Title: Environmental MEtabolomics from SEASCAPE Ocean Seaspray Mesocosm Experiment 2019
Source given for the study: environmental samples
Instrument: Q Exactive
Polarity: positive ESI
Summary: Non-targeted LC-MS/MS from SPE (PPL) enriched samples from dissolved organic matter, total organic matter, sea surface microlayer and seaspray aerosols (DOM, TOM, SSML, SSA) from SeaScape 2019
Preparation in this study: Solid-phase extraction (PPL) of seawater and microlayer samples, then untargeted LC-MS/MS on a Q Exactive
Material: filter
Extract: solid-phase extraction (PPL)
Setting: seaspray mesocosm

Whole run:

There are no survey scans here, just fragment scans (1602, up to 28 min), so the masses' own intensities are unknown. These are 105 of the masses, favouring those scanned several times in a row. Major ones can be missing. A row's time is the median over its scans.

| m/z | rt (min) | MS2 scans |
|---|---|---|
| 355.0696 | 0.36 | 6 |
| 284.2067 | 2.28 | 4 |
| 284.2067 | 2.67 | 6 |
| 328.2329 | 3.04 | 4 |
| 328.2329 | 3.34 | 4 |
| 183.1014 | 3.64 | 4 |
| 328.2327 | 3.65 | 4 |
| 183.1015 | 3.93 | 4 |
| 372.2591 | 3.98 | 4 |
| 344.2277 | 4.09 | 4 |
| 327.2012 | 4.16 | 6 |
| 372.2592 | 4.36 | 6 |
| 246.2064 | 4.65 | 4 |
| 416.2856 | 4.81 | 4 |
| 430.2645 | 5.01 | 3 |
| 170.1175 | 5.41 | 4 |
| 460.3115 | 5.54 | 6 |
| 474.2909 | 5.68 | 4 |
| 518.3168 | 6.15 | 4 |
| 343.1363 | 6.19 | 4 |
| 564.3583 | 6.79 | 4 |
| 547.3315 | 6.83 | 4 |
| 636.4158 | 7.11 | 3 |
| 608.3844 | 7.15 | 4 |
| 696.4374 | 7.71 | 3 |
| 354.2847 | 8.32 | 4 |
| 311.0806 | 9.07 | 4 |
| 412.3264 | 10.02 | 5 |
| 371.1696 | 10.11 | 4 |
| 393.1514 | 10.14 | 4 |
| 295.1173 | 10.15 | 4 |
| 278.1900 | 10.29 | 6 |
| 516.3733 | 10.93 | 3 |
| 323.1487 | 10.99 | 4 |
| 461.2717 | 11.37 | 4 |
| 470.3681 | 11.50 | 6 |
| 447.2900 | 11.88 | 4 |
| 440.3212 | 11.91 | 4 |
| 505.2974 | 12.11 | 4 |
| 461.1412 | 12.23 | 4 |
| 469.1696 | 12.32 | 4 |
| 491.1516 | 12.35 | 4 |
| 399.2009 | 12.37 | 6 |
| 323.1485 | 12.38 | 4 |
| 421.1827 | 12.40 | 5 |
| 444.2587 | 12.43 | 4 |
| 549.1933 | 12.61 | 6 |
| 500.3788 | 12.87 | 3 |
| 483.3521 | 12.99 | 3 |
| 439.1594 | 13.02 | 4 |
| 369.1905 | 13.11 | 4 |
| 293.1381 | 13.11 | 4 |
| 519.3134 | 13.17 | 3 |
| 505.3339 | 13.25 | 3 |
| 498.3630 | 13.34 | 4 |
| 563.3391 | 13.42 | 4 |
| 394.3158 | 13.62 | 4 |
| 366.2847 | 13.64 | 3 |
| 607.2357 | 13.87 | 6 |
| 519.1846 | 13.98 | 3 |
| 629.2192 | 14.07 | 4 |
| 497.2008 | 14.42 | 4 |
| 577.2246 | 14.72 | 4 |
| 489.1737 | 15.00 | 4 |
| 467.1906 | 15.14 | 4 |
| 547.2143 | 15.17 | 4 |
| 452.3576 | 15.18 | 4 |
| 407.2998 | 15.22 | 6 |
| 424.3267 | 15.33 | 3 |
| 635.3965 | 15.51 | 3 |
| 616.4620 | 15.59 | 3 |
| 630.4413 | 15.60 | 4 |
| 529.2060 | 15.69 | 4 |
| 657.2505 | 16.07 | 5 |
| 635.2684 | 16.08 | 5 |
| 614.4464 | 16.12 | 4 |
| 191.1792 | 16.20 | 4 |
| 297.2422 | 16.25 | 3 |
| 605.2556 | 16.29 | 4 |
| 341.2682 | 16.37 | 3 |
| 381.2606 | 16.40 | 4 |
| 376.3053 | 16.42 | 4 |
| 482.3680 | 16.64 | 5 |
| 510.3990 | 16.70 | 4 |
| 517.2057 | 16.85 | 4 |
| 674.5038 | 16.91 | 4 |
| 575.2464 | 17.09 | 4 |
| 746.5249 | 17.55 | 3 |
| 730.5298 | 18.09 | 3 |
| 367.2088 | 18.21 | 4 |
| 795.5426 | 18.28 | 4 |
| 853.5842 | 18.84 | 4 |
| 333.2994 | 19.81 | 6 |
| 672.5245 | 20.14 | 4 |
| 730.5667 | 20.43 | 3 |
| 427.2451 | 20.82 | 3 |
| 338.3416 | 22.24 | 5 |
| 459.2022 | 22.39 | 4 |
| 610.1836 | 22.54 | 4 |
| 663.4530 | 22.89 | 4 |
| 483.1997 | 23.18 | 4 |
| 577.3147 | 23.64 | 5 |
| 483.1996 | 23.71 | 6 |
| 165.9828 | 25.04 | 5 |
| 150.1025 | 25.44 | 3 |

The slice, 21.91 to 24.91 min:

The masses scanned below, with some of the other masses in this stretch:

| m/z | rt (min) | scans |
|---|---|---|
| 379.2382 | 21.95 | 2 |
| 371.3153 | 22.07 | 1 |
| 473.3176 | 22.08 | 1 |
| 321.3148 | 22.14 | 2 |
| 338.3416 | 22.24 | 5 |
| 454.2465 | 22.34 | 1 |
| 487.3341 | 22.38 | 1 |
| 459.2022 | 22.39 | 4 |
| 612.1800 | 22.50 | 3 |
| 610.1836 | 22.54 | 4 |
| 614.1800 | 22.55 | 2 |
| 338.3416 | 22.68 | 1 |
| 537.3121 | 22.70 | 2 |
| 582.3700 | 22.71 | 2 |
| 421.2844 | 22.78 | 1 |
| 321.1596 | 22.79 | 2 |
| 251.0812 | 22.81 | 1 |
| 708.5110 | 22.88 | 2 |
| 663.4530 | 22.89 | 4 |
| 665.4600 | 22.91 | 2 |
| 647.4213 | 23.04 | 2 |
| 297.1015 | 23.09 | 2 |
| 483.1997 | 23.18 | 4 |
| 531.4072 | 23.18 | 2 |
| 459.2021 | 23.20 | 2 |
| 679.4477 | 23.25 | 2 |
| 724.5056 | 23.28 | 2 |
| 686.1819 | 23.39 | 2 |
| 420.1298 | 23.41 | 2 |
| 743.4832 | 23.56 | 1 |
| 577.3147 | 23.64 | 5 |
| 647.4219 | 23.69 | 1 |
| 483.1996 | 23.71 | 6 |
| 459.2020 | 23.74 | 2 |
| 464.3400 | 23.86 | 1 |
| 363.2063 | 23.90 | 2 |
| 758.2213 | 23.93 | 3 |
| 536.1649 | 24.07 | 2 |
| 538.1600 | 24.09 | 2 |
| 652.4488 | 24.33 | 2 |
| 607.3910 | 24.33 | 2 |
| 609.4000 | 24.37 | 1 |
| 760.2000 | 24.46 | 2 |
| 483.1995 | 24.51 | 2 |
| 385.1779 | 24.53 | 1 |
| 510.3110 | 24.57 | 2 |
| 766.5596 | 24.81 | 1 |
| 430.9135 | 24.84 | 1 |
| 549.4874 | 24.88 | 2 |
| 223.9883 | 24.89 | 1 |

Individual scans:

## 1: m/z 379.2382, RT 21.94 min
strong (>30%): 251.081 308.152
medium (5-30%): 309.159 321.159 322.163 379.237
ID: Ion C24H31N2O2+, likely [M+H]+ of C24H30N2O2; structure open. Class: Anthracenes.
Fragment ions:
379.237 C24H31N2O2+ precursor
321.159 C20H21N2O2+ (C4H10 lost)
309.159 C19H21N2O2+ (C5H10 lost)
308.152 C19H20N2O2+•
251.081 C15H11N2O2+
Ranked candidates for C24H30N2O2 [M+H]+:
1,4-bis(pentylamino)anthracene-9,10-dione, CCCCCNc1ccc(NCCCCC)c2c1C(=O)c1ccccc1C2=O (48%)
1,4-bis(3-methylbutylamino)anthracene-9,10-dione, CC(C)CCNc1ccc(NCCC(C)C)c2c1C(=O)c1ccccc1C2=O (5%)
1,4-bis(2-methylbutylamino)anthracene-9,10-dione, CCC(C)CNc1ccc(NCC(C)CC)c2c1C(=O)c1ccccc1C2=O (4%)
1,5-bis(pentylamino)anthracene-9,10-dione, CCCCCNc1cccc2c1C(=O)c1cccc(NCCCCC)c1C2=O (3%)
none of these (40%)

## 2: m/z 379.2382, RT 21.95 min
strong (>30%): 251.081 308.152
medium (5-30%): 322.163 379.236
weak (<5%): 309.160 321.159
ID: Ion C24H31N2O2+, likely [M+H]+ of C24H30N2O2; structure open.
Fragment ions:
379.236 C24H31N2O2+ precursor
321.159 C20H21N2O2+ (C4H10 lost)
309.160 C19H21N2O2+ (C5H10 lost)
308.152 C19H20N2O2+•
251.081 C15H11N2O2+
Ranked candidates for C24H30N2O2 [M+H]+:
1,4-bis(pentylamino)anthracene-9,10-dione, CCCCCNc1ccc(NCCCCC)c2c1C(=O)c1ccccc1C2=O (51%)
1,4-bis(3-methylbutylamino)anthracene-9,10-dione, CC(C)CCNc1ccc(NCCC(C)C)c2c1C(=O)c1ccccc1C2=O (10%)
none of these (39%)

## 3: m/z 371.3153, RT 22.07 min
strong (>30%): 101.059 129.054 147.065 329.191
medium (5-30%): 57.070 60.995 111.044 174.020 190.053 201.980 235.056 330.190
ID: [M+H]+ of C22H42O4, probably Di(2-ethylhexyl) adipate, CCCCC(CC)COC(=O)CCCCC(=O)OCC(CC)CCCC. Class: Fatty Acyls.
Fragment ions:
147.065 C6H11O4+
129.054 C6H9O3+
111.044 C6H7O2+
101.059 C5H9O2+
57.070 C4H9+ from *CCCC
Ranked candidates for C22H42O4 [M+H]+:
Di(2-ethylhexyl) adipate, CCCCC(CC)COC(=O)CCCCC(=O)OCC(CC)CCCC (85%)
none of these (15%)

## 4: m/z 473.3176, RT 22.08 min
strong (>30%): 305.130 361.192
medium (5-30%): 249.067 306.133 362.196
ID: Ion C29H46O3P+, likely [M+H]+ of C29H45O3P; structure open. Class: Benzene and substituted derivatives.
Fragment ions:
361.192 C21H30O3P+
305.130 C17H22O3P+
249.067 C13H14O3P+
Ranked candidates for C29H45O3P [M+H]+:
CC(C)(C)c1ccc(OP(C)(=O)Oc2ccc(C(C)(C)C)cc2C(C)(C)C)c(C(C)(C)C)c1 (25%)
bis(2,4-ditert-butylphenyl) methyl phosphite, COP(Oc1ccc(C(C)(C)C)cc1C(C)(C)C)Oc1ccc(C(C)(C)C)cc1C(C)(C)C (14%)
Cc1cc(C(C)(C)C)c(OP(O)Oc2ccc(C(C)(C)C)cc2C(C)(C)C)c(C(C)(C)C)c1 (11%)
none of these (50%)

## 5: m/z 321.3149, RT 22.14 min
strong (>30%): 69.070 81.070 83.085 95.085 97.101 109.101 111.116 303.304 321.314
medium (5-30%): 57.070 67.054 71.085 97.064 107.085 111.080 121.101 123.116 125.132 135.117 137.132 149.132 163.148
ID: Composition C22H41O+; not identified further. Class: Fatty Acyls.
Fragment ions:
321.314 C22H41O+ precursor
303.304 C22H39+ (H2O lost)
163.148 C12H19+
149.132 C11H17+
137.132 C10H17+
135.117 C10H15+
125.132 C9H17+
123.116 C9H15+
121.101 C9H13+
111.116 C8H15+
111.080 C7H11O+
109.101 C8H13+
107.085 C8H11+
97.101 C7H13+
97.064 C6H9O+
95.085 C7H11+
83.085 C6H11+
81.070 C6H9+
71.085 C5H11+
69.070 C5H9+
67.054 C5H7+
57.070 C4H9+

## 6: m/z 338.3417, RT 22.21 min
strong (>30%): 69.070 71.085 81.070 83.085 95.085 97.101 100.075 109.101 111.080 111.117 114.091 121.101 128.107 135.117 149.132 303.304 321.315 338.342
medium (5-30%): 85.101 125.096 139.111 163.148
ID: [M+H]+ of FA 22:1 amide, C22H43NO; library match, given at the level the spectrum supports. The chain is known only by its carbons and double bonds.
Fragment ions:
338.342 C22H44NO+ precursor
321.315 C22H41O+ (NH3 lost)
303.304 C22H39+ (H2O + NH3 lost)
163.148 C12H19+
149.132 C11H17+
139.111 C9H15O+
135.117 C10H15+
128.107 C7H14NO+
125.096 C8H13O+
121.101 C9H13+
114.091 C6H12NO+
111.117 C8H15+
111.080 C7H11O+
109.101 C8H13+
100.075 C5H10NO+
97.101 C7H13+
95.085 C7H11+
85.101 C6H13+
83.085 C6H11+
81.070 C6H9+
71.085 C5H11+
69.070 C5H9+

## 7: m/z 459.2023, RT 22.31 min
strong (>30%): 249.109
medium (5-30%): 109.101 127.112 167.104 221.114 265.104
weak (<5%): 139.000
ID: Ion C20H36NaO8S+, likely [M+Na]+ of C20H36O8S; structure open.
Fragment ions:
265.104 C12H18NaO5+
249.109 C12H18NaO4+
221.114 C11H18NaO3+
167.104 C8H16NaO2+
139.000 C4H4NaO4+
127.112 C8H15O+
109.101 C8H13+

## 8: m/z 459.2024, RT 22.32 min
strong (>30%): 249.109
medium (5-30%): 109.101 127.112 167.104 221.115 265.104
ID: Ion C20H36NaO8S+, likely [M+Na]+ of C20H36O8S; structure open.
Fragment ions:
265.104 C12H18NaO5+
249.109 C12H18NaO4+
221.115 C11H18NaO3+
167.104 C8H16NaO2+
127.112 C8H15O+
109.101 C8H13+

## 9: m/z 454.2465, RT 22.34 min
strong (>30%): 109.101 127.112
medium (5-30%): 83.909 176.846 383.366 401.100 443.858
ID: Appears at about the same time as scan 7, and the two masses fit one molecule, C20H36O8S, as [M+Na]+ there and [M+NH4]+ here. The ion is then C20H40NO8S+.
Fragment ions:
127.112 C8H15O+
109.101 C8H13+

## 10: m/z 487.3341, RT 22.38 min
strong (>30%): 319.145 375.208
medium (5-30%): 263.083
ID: Ion C30H48O3P+, likely [M+H]+ of C30H47O3P; structure open. Class: Benzene and substituted derivatives.
Fragment ions:
375.208 C22H32O3P+
319.145 C18H24O3P+
263.083 C14H16O3P+
Ranked candidates for C30H47O3P [M+H]+:
CCP(=O)(Oc1ccc(C(C)(C)C)cc1C(C)(C)C)Oc1ccc(C(C)(C)C)cc1C(C)(C)C (in silico) (8%)
bis(2,4-ditert-butyl-6-methylphenyl) hydrogen phosphite, Cc1cc(C(C)(C)C)cc(C(C)(C)C)c1OP(O)Oc1c(C)cc(C(C)(C)C)cc1C(C)(C)C (6%)
bis(2,4-ditert-butylphenyl) ethyl phosphite, CCOP(Oc1ccc(C(C)(C)C)cc1C(C)(C)C)Oc1ccc(C(C)(C)C)cc1C(C)(C)C (4%)
bis(2,6-ditert-butyl-4-methylphenyl) hydrogen phosphite, Cc1cc(C(C)(C)C)c(OP(O)Oc2c(C(C)(C)C)cc(C)cc2C(C)(C)C)c(C(C)(C)C)c1 (4%)
none of these (78%)

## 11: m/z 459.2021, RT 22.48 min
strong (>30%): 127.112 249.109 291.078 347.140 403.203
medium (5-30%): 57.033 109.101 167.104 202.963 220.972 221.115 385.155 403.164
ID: Ion C20H36NaO8S+, likely [M+Na]+ of C20H36O8S; structure open.
Fragment ions:
249.109 C12H18NaO4+
221.115 C11H18NaO3+
220.972 C4H6NaO7S+
202.963 C4H4NaO6S+
167.104 C8H16NaO2+
127.112 C8H15O+
109.101 C8H13+
57.033 C3H5O+

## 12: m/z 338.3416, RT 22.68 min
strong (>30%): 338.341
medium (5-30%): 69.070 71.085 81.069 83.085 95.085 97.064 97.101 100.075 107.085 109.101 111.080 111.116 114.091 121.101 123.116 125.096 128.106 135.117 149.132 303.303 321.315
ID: [M+H]+ of FA 22:1 amide, C22H43NO; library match, given at the level the spectrum supports. Double-bond position and branching are not determined.
Fragment ions:
338.341 C22H44NO+ precursor
321.315 C22H41O+ (NH3 lost)
303.303 C22H39+ (H2O + NH3 lost)
149.132 C11H17+
135.117 C10H15+
128.106 C7H14NO+
125.096 C8H13O+
123.116 C9H15+
121.101 C9H13+
114.091 C6H12NO+
111.116 C8H15+
111.080 C7H11O+
109.101 C8H13+
107.085 C8H11+
100.075 C5H10NO+
97.101 C7H13+
97.064 C6H9O+
95.085 C7H11+
83.085 C6H11+
81.069 C6H9+
71.085 C5H11+
69.070 C5H9+

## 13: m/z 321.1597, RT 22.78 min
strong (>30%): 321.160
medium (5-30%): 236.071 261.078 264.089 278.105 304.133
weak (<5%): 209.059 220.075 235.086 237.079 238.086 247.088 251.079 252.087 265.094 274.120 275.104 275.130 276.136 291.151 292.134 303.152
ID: Composition C20H21N2O2+; not identified further.
Fragment ions:
321.160 C20H21N2O2+ precursor
304.133 C20H18NO2+ (NH3 lost)
278.105 C17H14N2O2+•
275.130 C19H17NO+•
264.089 C16H12N2O2+•
261.078 C17H11NO2+•
238.086 C15H12NO2+ (C5H9N lost)
237.079 C15H11NO2+•
236.071 C15H10NO2+ (C5H11N lost)
235.086 C15H11N2O+ (C5H10O lost)
220.075 C15H10NO+
209.059 C14H9O2+

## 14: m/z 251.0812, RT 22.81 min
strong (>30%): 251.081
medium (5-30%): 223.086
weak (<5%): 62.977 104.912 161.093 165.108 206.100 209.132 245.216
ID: Tentative composition C15H11N2O2+.

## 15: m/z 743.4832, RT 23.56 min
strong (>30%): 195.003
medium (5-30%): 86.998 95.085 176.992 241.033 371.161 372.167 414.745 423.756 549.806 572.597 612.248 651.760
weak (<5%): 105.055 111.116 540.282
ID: Tentative composition C38H73NaO10P+.
Fragment ions:
241.033 C10H9O7+
195.003 C3H9NaO6P+
176.992 C3H7NaO5P+
111.116 C8H15+
95.085 C7H11+

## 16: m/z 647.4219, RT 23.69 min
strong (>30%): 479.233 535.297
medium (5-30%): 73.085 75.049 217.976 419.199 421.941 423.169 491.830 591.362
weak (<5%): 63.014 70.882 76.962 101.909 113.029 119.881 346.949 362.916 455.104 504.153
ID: Candidate ion formulas, none certain: C41H60O4P+ 0.08.

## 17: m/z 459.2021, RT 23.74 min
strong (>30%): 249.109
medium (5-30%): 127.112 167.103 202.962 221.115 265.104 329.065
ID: Ion C20H36NaO8S+, likely [M+Na]+ of C20H36O8S; structure open.
Fragment ions:
329.065 C12H18NaO7S+
265.104 C12H18NaO5+
249.109 C12H18NaO4+
221.115 C11H18NaO3+
202.962 C4H4NaO6S+
167.103 C8H16NaO2+
127.112 C8H15O+

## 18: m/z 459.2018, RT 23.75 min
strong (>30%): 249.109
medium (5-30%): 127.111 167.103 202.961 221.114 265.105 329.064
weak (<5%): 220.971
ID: Ion C20H36NaO8S+, likely [M+Na]+ of C20H36O8S; structure open.
Fragment ions:
265.105 C12H18NaO5+
249.109 C12H18NaO4+
221.114 C11H18NaO3+
220.971 C4H6NaO7S+
202.961 C4H4NaO6S+
167.103 C8H16NaO2+
127.111 C8H15O+

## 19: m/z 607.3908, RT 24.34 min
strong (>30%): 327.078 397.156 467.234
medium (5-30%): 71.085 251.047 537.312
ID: Ion C38H56O4P+, likely [M+H]+ of C38H55O4P; structure open. Class: Organic phosphoric acids and derivatives.
Fragment ions:
537.312 C33H46O4P+ (C5H10 lost)
467.234 C28H36O4P+
397.156 C23H26O4P+
327.078 C18H16O4P+
251.047 C12H12O4P+
71.085 C5H11+
Ranked candidates for C38H55O4P [M+H]+:
CCC(C)(C)c1ccc(OP(=O)(Oc2ccccc2)Oc2ccc(C(C)(C)CC)cc2C(C)(C)CC)c(C(C)(C)CC)c1 (in silico) (11%)
CCC(C)(C)c1ccc(OP(=O)(Oc2ccc(C(C)(C)CC)cc2)Oc2ccc(C(C)(C)CC)cc2C(C)(C)CC)cc1 (in silico) (5%)
none of these (84%)

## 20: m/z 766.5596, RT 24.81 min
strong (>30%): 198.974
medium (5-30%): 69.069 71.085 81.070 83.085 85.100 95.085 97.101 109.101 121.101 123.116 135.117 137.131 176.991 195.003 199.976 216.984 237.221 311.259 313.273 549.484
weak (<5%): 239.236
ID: Low-mass fragments fit 135.117 C10H15+, 121.101 C9H13+, 109.101 C8H13+, 97.101 C7H13+, 95.085 C7H11+, 81.070 C6H9+, 71.085 C5H11+, 69.069 C5H9+.

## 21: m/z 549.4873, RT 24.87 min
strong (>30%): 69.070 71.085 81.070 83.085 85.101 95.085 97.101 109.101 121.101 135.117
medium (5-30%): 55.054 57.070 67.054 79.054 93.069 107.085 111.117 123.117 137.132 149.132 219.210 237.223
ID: Composition C35H65O4+; not identified further. Class: Glycerolipids.
Fragment ions:
219.210 C16H27+
149.132 C11H17+
137.132 C10H17+
135.117 C10H15+
123.117 C9H15+
121.101 C9H13+
111.117 C8H15+
109.101 C8H13+
107.085 C8H11+
97.101 C7H13+
95.085 C7H11+
93.069 C7H9+
85.101 C6H13+
83.085 C6H11+
81.070 C6H9+
79.054 C6H7+
71.085 C5H11+
69.070 C5H9+
67.054 C5H7+
57.070 C4H9+
55.054 C4H7+

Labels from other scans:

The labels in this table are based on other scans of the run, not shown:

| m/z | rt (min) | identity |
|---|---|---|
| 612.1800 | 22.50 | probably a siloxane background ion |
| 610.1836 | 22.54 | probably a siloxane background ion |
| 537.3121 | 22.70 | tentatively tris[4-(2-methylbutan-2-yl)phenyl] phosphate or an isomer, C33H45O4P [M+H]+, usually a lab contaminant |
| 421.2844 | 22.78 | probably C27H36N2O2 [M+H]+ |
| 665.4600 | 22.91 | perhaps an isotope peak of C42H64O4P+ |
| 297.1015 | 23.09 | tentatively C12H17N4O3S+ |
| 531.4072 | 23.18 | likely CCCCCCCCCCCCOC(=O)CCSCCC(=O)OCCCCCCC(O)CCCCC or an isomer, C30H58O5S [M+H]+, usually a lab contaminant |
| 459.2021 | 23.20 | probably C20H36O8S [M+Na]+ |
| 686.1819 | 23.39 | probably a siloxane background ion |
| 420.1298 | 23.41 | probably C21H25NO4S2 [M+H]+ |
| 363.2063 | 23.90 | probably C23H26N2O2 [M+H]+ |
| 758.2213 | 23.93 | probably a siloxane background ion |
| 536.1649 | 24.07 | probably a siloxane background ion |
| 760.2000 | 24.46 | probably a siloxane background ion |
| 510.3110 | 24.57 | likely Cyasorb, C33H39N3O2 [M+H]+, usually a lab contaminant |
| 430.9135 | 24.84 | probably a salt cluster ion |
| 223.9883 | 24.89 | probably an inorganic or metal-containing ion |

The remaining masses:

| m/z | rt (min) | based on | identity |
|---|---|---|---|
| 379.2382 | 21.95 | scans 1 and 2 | probably C24H30N2O2 [M+H]+ |
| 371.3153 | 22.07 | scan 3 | likely Di(2-ethylhexyl) adipate, C22H42O4 [M+H]+, usually a lab contaminant |
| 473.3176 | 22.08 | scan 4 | probably C29H45O3P [M+H]+ |
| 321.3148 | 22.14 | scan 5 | C22H41O+ |
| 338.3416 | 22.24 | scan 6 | putatively FA 22:1 amide, C22H43NO [M+H]+, usually a lab contaminant |
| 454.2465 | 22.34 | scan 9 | probably C20H36O8S [M+NH4]+ |
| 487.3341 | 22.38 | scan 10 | probably C30H47O3P [M+H]+ |
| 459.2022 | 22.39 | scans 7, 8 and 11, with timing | probably [M+Na]+ of the molecule that gives 454.2465 (C20H36O8S) |
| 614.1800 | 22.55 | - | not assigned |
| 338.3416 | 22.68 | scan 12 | putatively FA 22:1 amide, C22H43NO [M+H]+, usually a lab contaminant |
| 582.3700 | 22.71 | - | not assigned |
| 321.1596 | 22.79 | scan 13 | C20H21N2O2+ |
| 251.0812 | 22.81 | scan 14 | tentatively C15H11N2O2+ |
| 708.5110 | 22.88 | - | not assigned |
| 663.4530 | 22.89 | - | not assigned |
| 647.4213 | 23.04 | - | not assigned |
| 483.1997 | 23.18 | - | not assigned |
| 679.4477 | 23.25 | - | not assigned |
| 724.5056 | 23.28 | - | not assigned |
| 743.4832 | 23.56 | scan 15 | tentatively C38H73NaO10P+ |
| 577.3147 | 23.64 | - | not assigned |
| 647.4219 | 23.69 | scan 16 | not assigned |
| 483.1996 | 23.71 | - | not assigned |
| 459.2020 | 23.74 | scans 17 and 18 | probably C20H36O8S [M+Na]+ |
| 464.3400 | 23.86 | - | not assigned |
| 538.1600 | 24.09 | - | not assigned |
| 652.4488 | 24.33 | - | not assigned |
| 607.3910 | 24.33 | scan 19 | probably C38H55O4P [M+H]+ |
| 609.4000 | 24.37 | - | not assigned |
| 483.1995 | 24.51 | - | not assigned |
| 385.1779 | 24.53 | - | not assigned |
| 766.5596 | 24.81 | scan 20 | not assigned |
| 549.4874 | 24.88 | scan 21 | C35H65O4+ |

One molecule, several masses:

- At 22.34 min, 2 masses probably come from one molecule, C20H36O8S: 454.2465 [M+NH4]+ and 459.2022 [M+Na]+.